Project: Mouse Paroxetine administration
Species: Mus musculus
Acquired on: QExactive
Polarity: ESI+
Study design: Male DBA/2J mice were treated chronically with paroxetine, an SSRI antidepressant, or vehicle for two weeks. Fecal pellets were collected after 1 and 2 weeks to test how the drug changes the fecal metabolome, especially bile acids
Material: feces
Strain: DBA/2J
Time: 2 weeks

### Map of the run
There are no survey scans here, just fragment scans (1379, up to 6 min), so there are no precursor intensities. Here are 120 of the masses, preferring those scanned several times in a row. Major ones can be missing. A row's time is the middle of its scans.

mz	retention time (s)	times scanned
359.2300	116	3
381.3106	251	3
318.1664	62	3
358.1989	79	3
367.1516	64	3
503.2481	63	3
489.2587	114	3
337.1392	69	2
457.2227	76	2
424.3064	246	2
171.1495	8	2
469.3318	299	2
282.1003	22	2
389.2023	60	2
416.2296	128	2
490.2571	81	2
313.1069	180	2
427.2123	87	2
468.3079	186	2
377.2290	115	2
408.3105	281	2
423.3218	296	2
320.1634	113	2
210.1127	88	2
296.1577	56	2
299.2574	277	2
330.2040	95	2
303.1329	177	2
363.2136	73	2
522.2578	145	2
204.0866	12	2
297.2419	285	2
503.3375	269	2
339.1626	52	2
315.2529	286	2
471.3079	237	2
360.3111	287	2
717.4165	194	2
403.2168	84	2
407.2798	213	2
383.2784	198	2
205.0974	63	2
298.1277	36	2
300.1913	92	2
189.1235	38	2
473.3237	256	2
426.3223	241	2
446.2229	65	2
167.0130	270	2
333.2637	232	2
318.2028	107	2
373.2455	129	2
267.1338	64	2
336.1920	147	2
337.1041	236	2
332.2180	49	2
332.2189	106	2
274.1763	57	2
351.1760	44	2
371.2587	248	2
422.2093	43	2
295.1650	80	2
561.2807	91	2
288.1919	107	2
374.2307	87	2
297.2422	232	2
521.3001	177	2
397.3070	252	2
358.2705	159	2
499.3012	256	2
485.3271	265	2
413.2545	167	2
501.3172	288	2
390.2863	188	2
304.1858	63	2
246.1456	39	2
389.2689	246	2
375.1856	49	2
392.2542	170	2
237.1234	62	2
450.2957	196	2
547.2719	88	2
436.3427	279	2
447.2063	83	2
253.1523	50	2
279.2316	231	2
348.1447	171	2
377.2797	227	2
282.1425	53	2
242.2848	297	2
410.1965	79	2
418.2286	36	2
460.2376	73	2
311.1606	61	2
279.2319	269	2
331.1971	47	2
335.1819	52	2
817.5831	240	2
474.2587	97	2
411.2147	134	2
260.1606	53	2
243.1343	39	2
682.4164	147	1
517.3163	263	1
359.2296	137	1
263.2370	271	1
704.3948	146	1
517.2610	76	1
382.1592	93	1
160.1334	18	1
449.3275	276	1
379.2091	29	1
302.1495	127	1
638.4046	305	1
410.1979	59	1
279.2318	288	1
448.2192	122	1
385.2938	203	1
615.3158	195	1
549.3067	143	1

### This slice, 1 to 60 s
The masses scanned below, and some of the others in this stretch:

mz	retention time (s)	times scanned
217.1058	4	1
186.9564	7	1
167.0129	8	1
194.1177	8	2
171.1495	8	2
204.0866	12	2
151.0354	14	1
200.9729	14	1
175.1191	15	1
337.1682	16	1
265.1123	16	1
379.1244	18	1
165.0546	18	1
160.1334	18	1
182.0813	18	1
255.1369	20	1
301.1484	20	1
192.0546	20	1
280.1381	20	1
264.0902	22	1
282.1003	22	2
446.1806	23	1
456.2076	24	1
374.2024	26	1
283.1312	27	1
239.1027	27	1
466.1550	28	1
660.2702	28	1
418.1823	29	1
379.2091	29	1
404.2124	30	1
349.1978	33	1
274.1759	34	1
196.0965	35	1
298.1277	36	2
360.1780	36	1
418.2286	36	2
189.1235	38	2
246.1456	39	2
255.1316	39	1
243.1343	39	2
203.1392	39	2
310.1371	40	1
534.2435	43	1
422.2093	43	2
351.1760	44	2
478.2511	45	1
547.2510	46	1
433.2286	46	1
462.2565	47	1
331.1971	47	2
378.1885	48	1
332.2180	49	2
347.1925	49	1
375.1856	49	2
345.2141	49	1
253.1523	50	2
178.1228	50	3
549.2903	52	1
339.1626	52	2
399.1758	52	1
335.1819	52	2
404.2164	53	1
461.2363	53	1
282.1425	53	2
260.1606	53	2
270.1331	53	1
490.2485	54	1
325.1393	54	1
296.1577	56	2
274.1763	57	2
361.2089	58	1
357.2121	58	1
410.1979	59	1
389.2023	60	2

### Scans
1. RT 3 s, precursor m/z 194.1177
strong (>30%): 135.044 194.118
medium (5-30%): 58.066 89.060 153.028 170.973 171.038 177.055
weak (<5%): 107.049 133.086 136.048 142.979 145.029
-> Ion formula C11H16NO2+; adduct and structure open. A better scan would help confirm this. (p = 0.91).
Peak assignments: m/z 194.118 precursor; m/z 135.044 C8H7O2+ (loss of C3H9N); m/z 107.049 C7H7O+ (loss of C4H9NO); m/z 58.066 C3H8N+ (loss of C8H8O2)

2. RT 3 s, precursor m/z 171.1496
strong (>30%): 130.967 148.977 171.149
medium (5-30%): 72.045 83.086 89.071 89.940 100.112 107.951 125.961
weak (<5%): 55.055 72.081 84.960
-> Best ion formula, uncertain: C9H19N2O+. Some main peaks are unassigned, so the spectrum may be mixed.

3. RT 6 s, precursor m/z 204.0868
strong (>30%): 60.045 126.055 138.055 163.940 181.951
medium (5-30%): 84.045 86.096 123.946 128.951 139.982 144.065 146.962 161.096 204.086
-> Tentatively N-acetylglucosamine, CC(=O)NC1C(O)OC(CO)C(O)C1O or a related isomer (C8H15NO6, [M+H-H2O]+). (p = 0.54).
Peak assignments: m/z 204.086 precursor; m/z 144.065 C6H10NO3+ (loss of C2H4O2); m/z 138.055 C7H8NO2+; m/z 126.055 C6H8NO2+ (loss of C2H6O3); m/z 86.096 C5H12N+ (loss of C3H2O5); m/z 84.045 C4H6NO+ (loss of C4H8O4); m/z 60.045 C2H6NO+ (loss of C6H8O4)
Candidates, with the chance of each: N-acetylglucosamine, CC(=O)NC1C(O)OC(CO)C(O)C1O as [M+H-H2O]+ (20%); N-Acetyl-glucopyranosylamine, CC(=O)NC1OC(CO)C(O)C(O)C1O as [M+H-H2O]+ (8%); CC1=NC2C(O1)OC(CO)C(O)C2O as [M+H]+ (6%); N-Acetyl-D-Mannosamine, CC(=O)NC(C=O)C(O)C(O)C(O)CO as [M+H-H2O]+ (4%); not listed (62%)

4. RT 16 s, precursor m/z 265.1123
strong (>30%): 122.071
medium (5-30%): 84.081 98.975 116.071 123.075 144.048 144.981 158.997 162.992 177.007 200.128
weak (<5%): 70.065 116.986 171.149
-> Best ion formula, uncertain: C12H17N4OS+. (p = 0.86). Class: Diazines. A better scan would help confirm this.
Peak assignments: m/z 144.048 C6H10NOS+ (loss of C6H7N3); m/z 122.071 C6H8N3+ (loss of C6H9NOS); m/z 84.081 C5H10N+ (loss of C7H7N3OS); m/z 70.065 C4H8N+ (loss of C8H9N3OS)

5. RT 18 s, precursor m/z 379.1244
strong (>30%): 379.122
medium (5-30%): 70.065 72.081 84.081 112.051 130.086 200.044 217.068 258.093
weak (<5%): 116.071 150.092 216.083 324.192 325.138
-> Fragments with one fitting formula: 150.092 C9H12NO+, 116.071 C5H10NO2+, 84.081 C5H10N+, 72.081 C4H10N+, 70.065 C4H8N+. Commonly read as 84.081 (lysine or pipecolate immonium), 70.065 (proline immonium), though other structures fit. Formula: undetermined. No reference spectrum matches.

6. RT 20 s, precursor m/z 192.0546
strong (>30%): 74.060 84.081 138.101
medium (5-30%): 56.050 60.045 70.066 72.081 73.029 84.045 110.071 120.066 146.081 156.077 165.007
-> Neutral losses: HCl to 156.077. Fragments with one fitting formula: 146.081 C6H12NO3+, 84.081 C5H10N+, 84.045 C4H6NO+, 74.060 C3H8NO+, 73.029 C3H5O2+, 72.081 C4H10N+, 70.066 C4H8N+, 60.045 C2H6NO+, 56.050 C3H6N+. Commonly read as 84.081 (lysine or pipecolate immonium), 84.045 (glutamate or glutamine fragment), 70.066 (proline immonium), though other structures fit. Formula: undetermined. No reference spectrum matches.

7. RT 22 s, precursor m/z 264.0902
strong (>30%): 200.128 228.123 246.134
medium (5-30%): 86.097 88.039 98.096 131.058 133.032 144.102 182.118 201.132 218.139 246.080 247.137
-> Fragments with one fitting formula: 98.096 C6H12N+, 88.039 C3H6NO2+, 86.097 C5H12N+. Commonly read as 86.097 (leucine or isoleucine immonium), though other structures fit. Formula: undetermined. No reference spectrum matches.

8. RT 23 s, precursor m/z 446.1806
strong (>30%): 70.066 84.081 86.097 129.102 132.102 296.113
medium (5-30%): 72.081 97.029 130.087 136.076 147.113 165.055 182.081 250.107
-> Fragments with one fitting formula: 147.113 C6H15N2O2+, 130.087 C6H12NO2+, 97.029 C5H5O2+, 86.097 C5H12N+, 84.081 C5H10N+, 72.081 C4H10N+, 70.066 C4H8N+. Commonly read as 86.097 (leucine or isoleucine immonium), 84.081 (lysine or pipecolate immonium), 70.066 (proline immonium), though other structures fit. Formula: undetermined. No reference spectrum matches.

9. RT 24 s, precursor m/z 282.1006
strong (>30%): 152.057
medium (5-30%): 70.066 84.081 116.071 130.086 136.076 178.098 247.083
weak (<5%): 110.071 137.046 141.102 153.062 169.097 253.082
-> Best ion formula, uncertain: C10H20NO6S+. A better scan would help confirm this. Some main peaks are unassigned, so the spectrum may be mixed.

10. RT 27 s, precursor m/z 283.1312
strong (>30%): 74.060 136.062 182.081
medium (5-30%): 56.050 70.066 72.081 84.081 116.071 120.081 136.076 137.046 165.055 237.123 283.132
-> Fragments with one fitting formula: 116.071 C5H10NO2+, 84.081 C5H10N+, 74.060 C3H8NO+, 72.081 C4H10N+, 70.066 C4H8N+, 56.050 C3H6N+. Commonly read as 84.081 (lysine or pipecolate immonium), 70.066 (proline immonium), though other structures fit. Formula: undetermined. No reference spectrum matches.

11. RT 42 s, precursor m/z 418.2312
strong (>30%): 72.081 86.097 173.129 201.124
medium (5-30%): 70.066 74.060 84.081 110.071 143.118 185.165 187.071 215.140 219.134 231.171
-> Fragments with one fitting formula: 86.097 C5H12N+, 84.081 C5H10N+, 74.060 C3H8NO+, 72.081 C4H10N+, 70.066 C4H8N+. Commonly read as 86.097 (leucine or isoleucine immonium), 70.066 (proline immonium), though other structures fit. Formula: undetermined. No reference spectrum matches.

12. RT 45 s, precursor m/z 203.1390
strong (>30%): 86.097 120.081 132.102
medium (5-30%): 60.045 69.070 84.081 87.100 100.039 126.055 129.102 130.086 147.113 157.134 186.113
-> Ion C9H19N2O3+, likely [M+H]+ of C9H18N2O3; structure open. (p = 0.75). Class: Carboxylic acids and derivatives.
Peak assignments: m/z 186.113 C9H16NO3+ (loss of NH3); m/z 157.134 C8H17N2O+ (loss of CH2O2); m/z 147.113 C6H15N2O2+ (loss of C3H4O); m/z 132.102 C6H14NO2+ (loss of C3H5NO); m/z 130.086 C6H12NO2+ (loss of C3H7NO); m/z 126.055 C6H8NO2+; m/z 100.039 C4H6NO2+ (loss of C5H13NO); m/z 86.097 C5H12N+ (loss of C4H7NO3); m/z 84.081 C5H10N+ (loss of C4H9NO3); m/z 69.070 C5H9+ (loss of C4H10N2O3); m/z 60.045 C2H6NO+ (loss of C7H13NO2)
Candidates for C9H18N2O3 [M+H]+, with the chance of each: 2-(3-aminopropanoylamino)-3-methylpentanoic acid, CCC(C)C(NC(=O)CCN)C(=O)O (10%); not listed (90%)

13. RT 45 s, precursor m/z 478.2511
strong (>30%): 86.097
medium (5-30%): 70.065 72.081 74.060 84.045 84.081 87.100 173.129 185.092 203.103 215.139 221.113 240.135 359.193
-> Fragments with one fitting formula: 86.097 C5H12N+, 84.081 C5H10N+, 84.045 C4H6NO+, 74.060 C3H8NO+, 72.081 C4H10N+, 70.065 C4H8N+. Commonly read as 86.097 (leucine or isoleucine immonium), 70.065 (proline immonium), though other structures fit. Formula: undetermined. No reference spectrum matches.

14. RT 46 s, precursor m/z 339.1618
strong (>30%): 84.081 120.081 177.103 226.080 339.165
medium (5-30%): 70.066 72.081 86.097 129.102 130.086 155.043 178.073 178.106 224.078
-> Best ion formula, uncertain: C13H24N4NaO5+. A better scan would help confirm this. (p = 0.65).
Peak assignments: m/z 339.165 precursor; m/z 226.080 C7H13N3NaO4+ (loss of C6H11NO); m/z 224.078 C10H12N2O4+•; m/z 177.103 C10H13N2O+; m/z 155.043 C4H8N2NaO3+ (loss of C9H16N2O2); m/z 130.086 C6H12NO2+; m/z 86.097 C5H12N+; m/z 84.081 C5H10N+; m/z 72.081 C4H10N+; m/z 70.066 C4H8N+

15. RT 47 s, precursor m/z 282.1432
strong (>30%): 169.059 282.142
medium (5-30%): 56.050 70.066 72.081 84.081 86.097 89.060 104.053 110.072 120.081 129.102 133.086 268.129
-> Ion C11H21N3NaO4+, likely [M+Na]+ of C11H21N3O4; structure open. (p = 0.78).
Peak assignments: m/z 282.142 precursor; m/z 169.059 C5H10N2NaO3+ (loss of C6H11NO); m/z 133.086 C6H13O3+ (loss of C5H8N3NaO); m/z 110.072 C5H8N3+ (loss of C6H13NaO4); m/z 89.060 C4H9O2+ (loss of C7H12N3NaO2); m/z 86.097 C5H12N+ (loss of C6H9N2NaO4); m/z 84.081 C5H10N+ (loss of C6H11N2NaO4); m/z 72.081 C4H10N+; m/z 70.066 C4H8N+; m/z 56.050 C3H6N+

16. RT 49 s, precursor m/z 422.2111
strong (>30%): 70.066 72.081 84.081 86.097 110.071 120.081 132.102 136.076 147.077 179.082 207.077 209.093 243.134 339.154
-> Fragments with one fitting formula: 147.077 C5H11N2O3+, 110.071 C5H8N3+, 86.097 C5H12N+, 84.081 C5H10N+, 72.081 C4H10N+, 70.066 C4H8N+. Commonly read as 110.071 (histidine immonium), 86.097 (leucine or isoleucine immonium), 84.081 (lysine or pipecolate immonium), though other structures fit. Candidate ion formulas, none certain: C21H32N3O4S+, score 0.28. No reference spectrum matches.

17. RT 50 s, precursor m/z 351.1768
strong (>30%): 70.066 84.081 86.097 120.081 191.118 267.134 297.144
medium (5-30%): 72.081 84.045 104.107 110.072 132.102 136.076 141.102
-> Best ion formula, uncertain: C14H27N2O8+. (p = 0.57).
Peak assignments: m/z 297.144 C14H21N2O5+ (loss of 3 H2O); m/z 267.134 C13H19N2O4+; m/z 191.118 C11H15N2O+; m/z 141.102 C7H13N2O+; m/z 136.076 C8H10NO+; m/z 132.102 C6H14NO2+; m/z 104.107 C5H14NO+; m/z 86.097 C5H12N+; m/z 84.081 C5H10N+; m/z 84.045 C4H6NO+; m/z 72.081 C4H10N+; m/z 70.066 C4H8N+

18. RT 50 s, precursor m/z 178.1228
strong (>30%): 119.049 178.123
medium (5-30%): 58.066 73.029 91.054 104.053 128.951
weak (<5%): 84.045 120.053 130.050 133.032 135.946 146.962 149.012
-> Tentatively trimethyl(phenacyl)azanium, C[N+](C)(C)CC(=O)c1ccccc1 (C11H16NO, [M]+). (p = 0.54).
Peak assignments: m/z 178.123 precursor; m/z 119.049 C8H7O+ (loss of C3H9N); m/z 91.054 C7H7+ (loss of C4H9NO); m/z 84.045 C4H6NO+ (loss of C7H10); m/z 58.066 C3H8N+ (loss of C8H8O)
Candidates for C11H16NO [M]+, with the chance of each: trimethyl(phenacyl)azanium, C[N+](C)(C)CC(=O)c1ccccc1 (54%); not listed (46%)

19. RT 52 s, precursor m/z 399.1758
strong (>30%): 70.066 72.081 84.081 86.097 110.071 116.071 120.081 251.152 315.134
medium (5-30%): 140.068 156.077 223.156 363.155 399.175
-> Neutral losses: 2 H2O to 363.155. Fragments with one fitting formula: 116.071 C5H10NO2+, 86.097 C5H12N+, 84.081 C5H10N+, 72.081 C4H10N+, 70.066 C4H8N+. Commonly read as 86.097 (leucine or isoleucine immonium), 84.081 (lysine or pipecolate immonium), 70.066 (proline immonium), though other structures fit. Formula: undetermined. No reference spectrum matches.

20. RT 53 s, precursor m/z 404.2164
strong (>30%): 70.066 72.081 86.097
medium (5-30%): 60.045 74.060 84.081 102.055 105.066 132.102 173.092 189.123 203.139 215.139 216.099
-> Fragments with one fitting formula: 173.092 C7H13N2O3+, 105.066 C3H9N2O2+, 102.055 C4H8NO2+, 86.097 C5H12N+, 84.081 C5H10N+, 74.060 C3H8NO+, 72.081 C4H10N+, 70.066 C4H8N+, 60.045 C2H6NO+. Commonly read as 86.097 (leucine or isoleucine immonium), 84.081 (lysine or pipecolate immonium), 70.066 (proline immonium), though other structures fit. Candidate ion formulas, none certain: C21H30N3O5+, score 0.17. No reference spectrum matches.

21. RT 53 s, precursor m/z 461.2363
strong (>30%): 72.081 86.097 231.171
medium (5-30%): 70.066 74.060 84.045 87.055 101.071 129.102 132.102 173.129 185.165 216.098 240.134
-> Best ion formula, uncertain: C21H34N4NaO6+. Another ion of the same compound would help confirm this. (p = 0.62).
Peak assignments: m/z 240.134 C11H18N3O3+; m/z 231.171 C11H23N2O3+; m/z 216.098 C8H14N3O4+; m/z 185.165 C10H21N2O+; m/z 173.129 C8H17N2O2+; m/z 132.102 C6H14NO2+; m/z 101.071 C4H9N2O+; m/z 87.055 C3H7N2O+; m/z 86.097 C5H12N+; m/z 84.045 C4H6NO+; m/z 74.060 C3H8NO+; m/z 72.081 C4H10N+; m/z 70.066 C4H8N+

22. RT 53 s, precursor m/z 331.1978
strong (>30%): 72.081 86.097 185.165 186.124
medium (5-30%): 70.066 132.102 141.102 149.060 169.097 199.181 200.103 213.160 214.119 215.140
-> Tentatively Asn-Val-Val, CC(C)C(NC(=O)C(NC(=O)C(N)CC(N)=O)C(C)C)C(=O)O or a related isomer (C14H26N4O5, [M+H]+). (p = 0.52). Class: Polypeptides.
Peak assignments: m/z 215.140 C10H19N2O3+ (loss of C4H8N2O2); m/z 214.119 C9H16N3O3+ (loss of C5H11NO2); m/z 213.160 C11H21N2O2+ (loss of C3H6N2O3); m/z 200.103 C8H14N3O3+ (loss of C6H13NO2); m/z 199.181 C11H23N2O+ (loss of C3H4N2O4); m/z 186.124 C8H16N3O2+ (loss of C6H11NO3); m/z 185.165 C10H21N2O+ (loss of C4H6N2O4); m/z 169.097 C8H13N2O2+ (loss of C6H14N2O3); m/z 149.060 C9H9O2+; m/z 141.102 C7H13N2O+ (loss of C7H14N2O4); m/z 132.102 C6H14NO2+ (loss of C8H13N3O3); m/z 86.097 C5H12N+; m/z 72.081 C4H10N+; m/z 70.066 C4H8N+
Candidates for C14H26N4O5 [M+H]+, with the chance of each: Asn-Val-Val, CC(C)C(NC(=O)C(NC(=O)C(N)CC(N)=O)C(C)C)C(=O)O (37%); not listed (63%)

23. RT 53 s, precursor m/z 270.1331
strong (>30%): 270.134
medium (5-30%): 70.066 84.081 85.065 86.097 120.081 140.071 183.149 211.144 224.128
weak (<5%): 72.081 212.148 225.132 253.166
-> Best ion formula, uncertain: C13H20NO5+. A better scan would help confirm this. (p = 0.78).
Peak assignments: m/z 270.134 precursor; m/z 224.128 C12H18NO3+ (loss of CH2O2); m/z 140.071 C7H10NO2+ (loss of C6H10O3); m/z 86.097 C5H12N+ (loss of C8H8O5); m/z 85.065 C5H9O+ (loss of C8H11NO4); m/z 84.081 C5H10N+ (loss of C8H10O5); m/z 72.081 C4H10N+ (loss of C9H10O5); m/z 70.066 C4H8N+

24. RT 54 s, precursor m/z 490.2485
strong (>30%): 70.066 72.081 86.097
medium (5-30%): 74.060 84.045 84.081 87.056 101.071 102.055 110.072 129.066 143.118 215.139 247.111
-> Ion C20H36N5O9+, likely [M+H]+ of C20H35N5O9; structure open. A better scan would help confirm this. (p = 0.70).
Peak assignments: m/z 247.111 C16H13N3+•; m/z 215.139 C10H19N2O3+; m/z 143.118 C7H15N2O+; m/z 129.066 C5H9N2O2+; m/z 110.072 C5H8N3+; m/z 102.055 C4H8NO2+; m/z 101.071 C4H9N2O+; m/z 87.056 C3H7N2O+; m/z 86.097 C5H12N+; m/z 84.081 C5H10N+; m/z 84.045 C4H6NO+; m/z 74.060 C3H8NO+; m/z 72.081 C4H10N+; m/z 70.066 C4H8N+

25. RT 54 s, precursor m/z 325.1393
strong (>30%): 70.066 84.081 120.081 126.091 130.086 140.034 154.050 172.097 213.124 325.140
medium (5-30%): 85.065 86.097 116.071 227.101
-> Candidate ion formulas, none certain: C15H21N2O6+, score 0.55. The first would be C15H20N2O6 as [M+H]+. Under C15H21N2O6+: peaks explained: 213.124 C10H17N2O3+, 172.097 C8H14NO3+, 154.050 C7H8NO3+, 140.034 C6H6NO3+, 130.086 C6H12NO2+, 126.091 C7H12NO+, 116.071 C5H10NO2+, 86.097 C5H12N+, 85.065 C5H9O+, 84.081 C5H10N+, 70.066 C4H8N+. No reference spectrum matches.

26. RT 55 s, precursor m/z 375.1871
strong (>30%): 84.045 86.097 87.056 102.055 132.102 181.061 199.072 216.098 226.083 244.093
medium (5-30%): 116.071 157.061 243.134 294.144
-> Tentatively Asn-Glu-Ile, CCC(C)C(NC(=O)C(CCC(=O)O)NC(=O)C(N)CC(N)=O)C(=O)O or a related isomer (C15H26N4O7, [M+H]+). (p = 0.52).
Peak assignments: m/z 294.144 C14H20N3O4+; m/z 244.093 C9H14N3O5+ (loss of C6H13NO2); m/z 243.134 C11H19N2O4+ (loss of C4H8N2O3); m/z 226.083 C9H12N3O4+ (loss of C6H15NO3); m/z 216.098 C8H14N3O4+ (loss of C7H13NO3); m/z 199.072 C8H11N2O4+ (loss of C7H16N2O3); m/z 181.061 C8H9N2O3+ (loss of C7H18N2O4); m/z 157.061 C6H9N2O3+; m/z 132.102 C6H14NO2+; m/z 116.071 C5H10NO2+; m/z 102.055 C4H8NO2+; m/z 87.056 C3H7N2O+; m/z 86.097 C5H12N+; m/z 84.045 C4H6NO+
Candidates for C15H26N4O7 [M+H]+, with the chance of each: Asn-Glu-Ile, CCC(C)C(NC(=O)C(CCC(=O)O)NC(=O)C(N)CC(N)=O)C(=O)O (34%); Asn-Glu-Leu, CC(C)CC(NC(=O)C(CCC(=O)O)NC(=O)C(N)CC(N)=O)C(=O)O (3%); not listed (63%)

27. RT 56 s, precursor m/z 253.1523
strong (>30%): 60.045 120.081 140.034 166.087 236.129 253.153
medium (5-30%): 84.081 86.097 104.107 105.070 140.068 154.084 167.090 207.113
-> Best ion formula, uncertain: C11H22N2NaO3+. (p = 0.74).
Peak assignments: m/z 253.153 precursor; m/z 166.087 C9H12NO2+; m/z 154.084 C6H13NNaO2+ (loss of C5H9NO); m/z 140.068 C5H11NNaO2+ (loss of C6H11NO); m/z 105.070 C8H9+; m/z 104.107 C5H14NO+ (loss of C6H8NNaO2); m/z 86.097 C5H12N+ (loss of C6H10NNaO3); m/z 84.081 C5H10N+ (loss of C6H12NNaO3); m/z 60.045 C2H6NO+ (loss of C9H16NNaO2)

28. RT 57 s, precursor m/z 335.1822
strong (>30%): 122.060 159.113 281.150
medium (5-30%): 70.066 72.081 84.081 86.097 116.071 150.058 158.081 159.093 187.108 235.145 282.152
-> Ion C14H27N2O7+, likely [M+H]+ of C14H26N2O7; structure open. (p = 0.73).
Peak assignments: m/z 281.150 C14H21N2O4+ (loss of 3 H2O); m/z 235.145 C13H19N2O2+; m/z 187.108 C8H15N2O3+ (loss of C6H12O4); m/z 159.113 C7H15N2O2+ (loss of C7H12O5); m/z 158.081 C7H12NO3+ (loss of C7H15NO4); m/z 122.060 C7H8NO+; m/z 116.071 C5H10NO2+; m/z 86.097 C5H12N+; m/z 84.081 C5H10N+; m/z 72.081 C4H10N+; m/z 70.066 C4H8N+

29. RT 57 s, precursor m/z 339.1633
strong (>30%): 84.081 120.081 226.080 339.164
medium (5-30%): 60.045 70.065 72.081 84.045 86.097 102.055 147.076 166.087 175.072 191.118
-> Ion C13H24N4NaO5+, likely [M+Na]+ of C13H24N4O5; structure open. (p = 0.78).
Peak assignments: m/z 339.164 precursor; m/z 226.080 C7H13N3NaO4+ (loss of C6H11NO); m/z 191.118 C11H15N2O+; m/z 175.072 C6H11N2O4+ (loss of C7H13N2NaO); m/z 166.087 C9H12NO2+ (loss of C4H12N3NaO3); m/z 147.076 C5H11N2O3+ (loss of C8H13N2NaO2); m/z 102.055 C4H8NO2+; m/z 86.097 C5H12N+; m/z 84.081 C5H10N+; m/z 84.045 C4H6NO+; m/z 72.081 C4H10N+; m/z 70.065 C4H8N+; m/z 60.045 C2H6NO+

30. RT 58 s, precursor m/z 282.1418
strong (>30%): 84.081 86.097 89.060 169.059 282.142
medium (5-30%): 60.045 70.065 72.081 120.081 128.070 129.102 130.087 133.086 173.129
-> Best ion formula, uncertain: C11H21N3NaO4+. A better scan would help confirm this. (p = 0.59).
Peak assignments: m/z 282.142 precursor; m/z 173.129 C8H17N2O2+ (loss of C3H4NNaO2); m/z 169.059 C5H10N2NaO3+ (loss of C6H11NO); m/z 133.086 C6H13O3+ (loss of C5H8N3NaO); m/z 130.087 C6H12NO2+ (loss of C5H9N2NaO2); m/z 128.070 C6H10NO2+ (loss of C5H11N2NaO2); m/z 89.060 C4H9O2+ (loss of C7H12N3NaO2); m/z 86.097 C5H12N+ (loss of C6H9N2NaO4); m/z 84.081 C5H10N+ (loss of C6H11N2NaO4); m/z 72.081 C4H10N+; m/z 70.065 C4H8N+; m/z 60.045 C2H6NO+

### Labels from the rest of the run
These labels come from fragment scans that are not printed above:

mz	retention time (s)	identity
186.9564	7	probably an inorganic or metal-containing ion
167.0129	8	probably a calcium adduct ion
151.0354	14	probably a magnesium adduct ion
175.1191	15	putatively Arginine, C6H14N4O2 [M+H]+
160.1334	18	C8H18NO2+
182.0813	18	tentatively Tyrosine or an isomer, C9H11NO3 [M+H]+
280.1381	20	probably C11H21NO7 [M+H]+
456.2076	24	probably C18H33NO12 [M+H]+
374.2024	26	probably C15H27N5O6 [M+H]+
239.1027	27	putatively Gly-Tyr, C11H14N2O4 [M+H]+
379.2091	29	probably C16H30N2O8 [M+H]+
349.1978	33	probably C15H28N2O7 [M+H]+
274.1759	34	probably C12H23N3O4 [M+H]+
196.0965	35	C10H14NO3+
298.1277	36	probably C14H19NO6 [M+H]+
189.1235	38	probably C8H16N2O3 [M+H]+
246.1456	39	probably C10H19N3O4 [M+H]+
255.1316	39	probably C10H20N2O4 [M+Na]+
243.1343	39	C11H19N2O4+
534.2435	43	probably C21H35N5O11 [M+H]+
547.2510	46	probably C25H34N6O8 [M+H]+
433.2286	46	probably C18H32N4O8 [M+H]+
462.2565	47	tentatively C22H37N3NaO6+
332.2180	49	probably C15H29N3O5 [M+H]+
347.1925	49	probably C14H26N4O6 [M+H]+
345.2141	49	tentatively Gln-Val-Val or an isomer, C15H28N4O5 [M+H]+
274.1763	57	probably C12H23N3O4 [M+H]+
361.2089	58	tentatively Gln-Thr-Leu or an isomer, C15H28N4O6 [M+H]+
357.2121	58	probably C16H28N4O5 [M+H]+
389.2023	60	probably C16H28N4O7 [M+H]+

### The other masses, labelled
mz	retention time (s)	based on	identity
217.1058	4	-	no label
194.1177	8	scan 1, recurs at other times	probably C11H16NO2+ (perhaps background, or a peak's tail)
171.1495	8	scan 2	tentatively C9H19N2O+ (the spectrum may be mixed)
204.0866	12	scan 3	tentatively N-acetylglucosamine or an isomer, C8H15NO6 [M+H-H2O]+
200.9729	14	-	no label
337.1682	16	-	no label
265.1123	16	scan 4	tentatively C12H17N4OS+
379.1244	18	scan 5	no label
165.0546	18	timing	probably [M+H-NH3]+ of the molecule that gives 182.0813 (tentatively Tyrosine or an isomer)
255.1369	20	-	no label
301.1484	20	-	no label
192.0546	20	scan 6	no label
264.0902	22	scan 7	no label
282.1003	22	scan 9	tentatively C10H20NO6S+ (the spectrum may be mixed)
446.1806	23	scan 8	no label
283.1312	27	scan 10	no label
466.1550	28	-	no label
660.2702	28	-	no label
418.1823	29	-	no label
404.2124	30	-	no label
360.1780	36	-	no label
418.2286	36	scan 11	no label
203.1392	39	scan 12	probably C9H18N2O3 [M+H]+
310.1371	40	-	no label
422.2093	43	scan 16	no label
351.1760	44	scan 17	tentatively C14H27N2O8+
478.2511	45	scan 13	no label
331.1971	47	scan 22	tentatively Asn-Val-Val or an isomer, C14H26N4O5 [M+H]+
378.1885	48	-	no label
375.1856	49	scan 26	tentatively Asn-Glu-Ile or an isomer, C15H26N4O7 [M+H]+
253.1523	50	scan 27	tentatively C11H22N2NaO3+
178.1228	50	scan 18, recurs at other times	tentatively trimethyl(phenacyl)azanium, C11H16NO [M]+ (perhaps background, or a peak's tail)
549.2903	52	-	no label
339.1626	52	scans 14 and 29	probably C13H24N4O5 [M+Na]+
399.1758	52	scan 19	no label
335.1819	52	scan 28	probably C14H26N2O7 [M+H]+
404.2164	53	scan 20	no label
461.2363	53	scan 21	tentatively C21H34N4NaO6+
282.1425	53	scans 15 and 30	probably C11H21N3O4 [M+Na]+
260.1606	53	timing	probably [M+H]+ of the molecule that gives 282.1425 (C11H21N3O4)
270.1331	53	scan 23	tentatively C13H20NO5+
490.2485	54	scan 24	probably C20H35N5O9 [M+H]+
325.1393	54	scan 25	no label
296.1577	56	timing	probably [M+Na]+ of the molecule that gives 274.1763 (C12H23N3O4)
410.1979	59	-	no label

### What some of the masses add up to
- At 18 s, 2 masses probably come from one molecule, tentatively Tyrosine or an isomer (C9H11NO3): 182.0813 [M+H]+ and 165.0546 [M+H-NH3]+.
- At 53 s, 2 masses probably come from one molecule, C11H21N3O4: 282.1425 [M+Na]+ and 260.1606 [M+H]+.
- At 57 s, 2 masses probably come from one molecule, C12H23N3O4: 274.1763 [M+H]+ and 296.1577 [M+Na]+.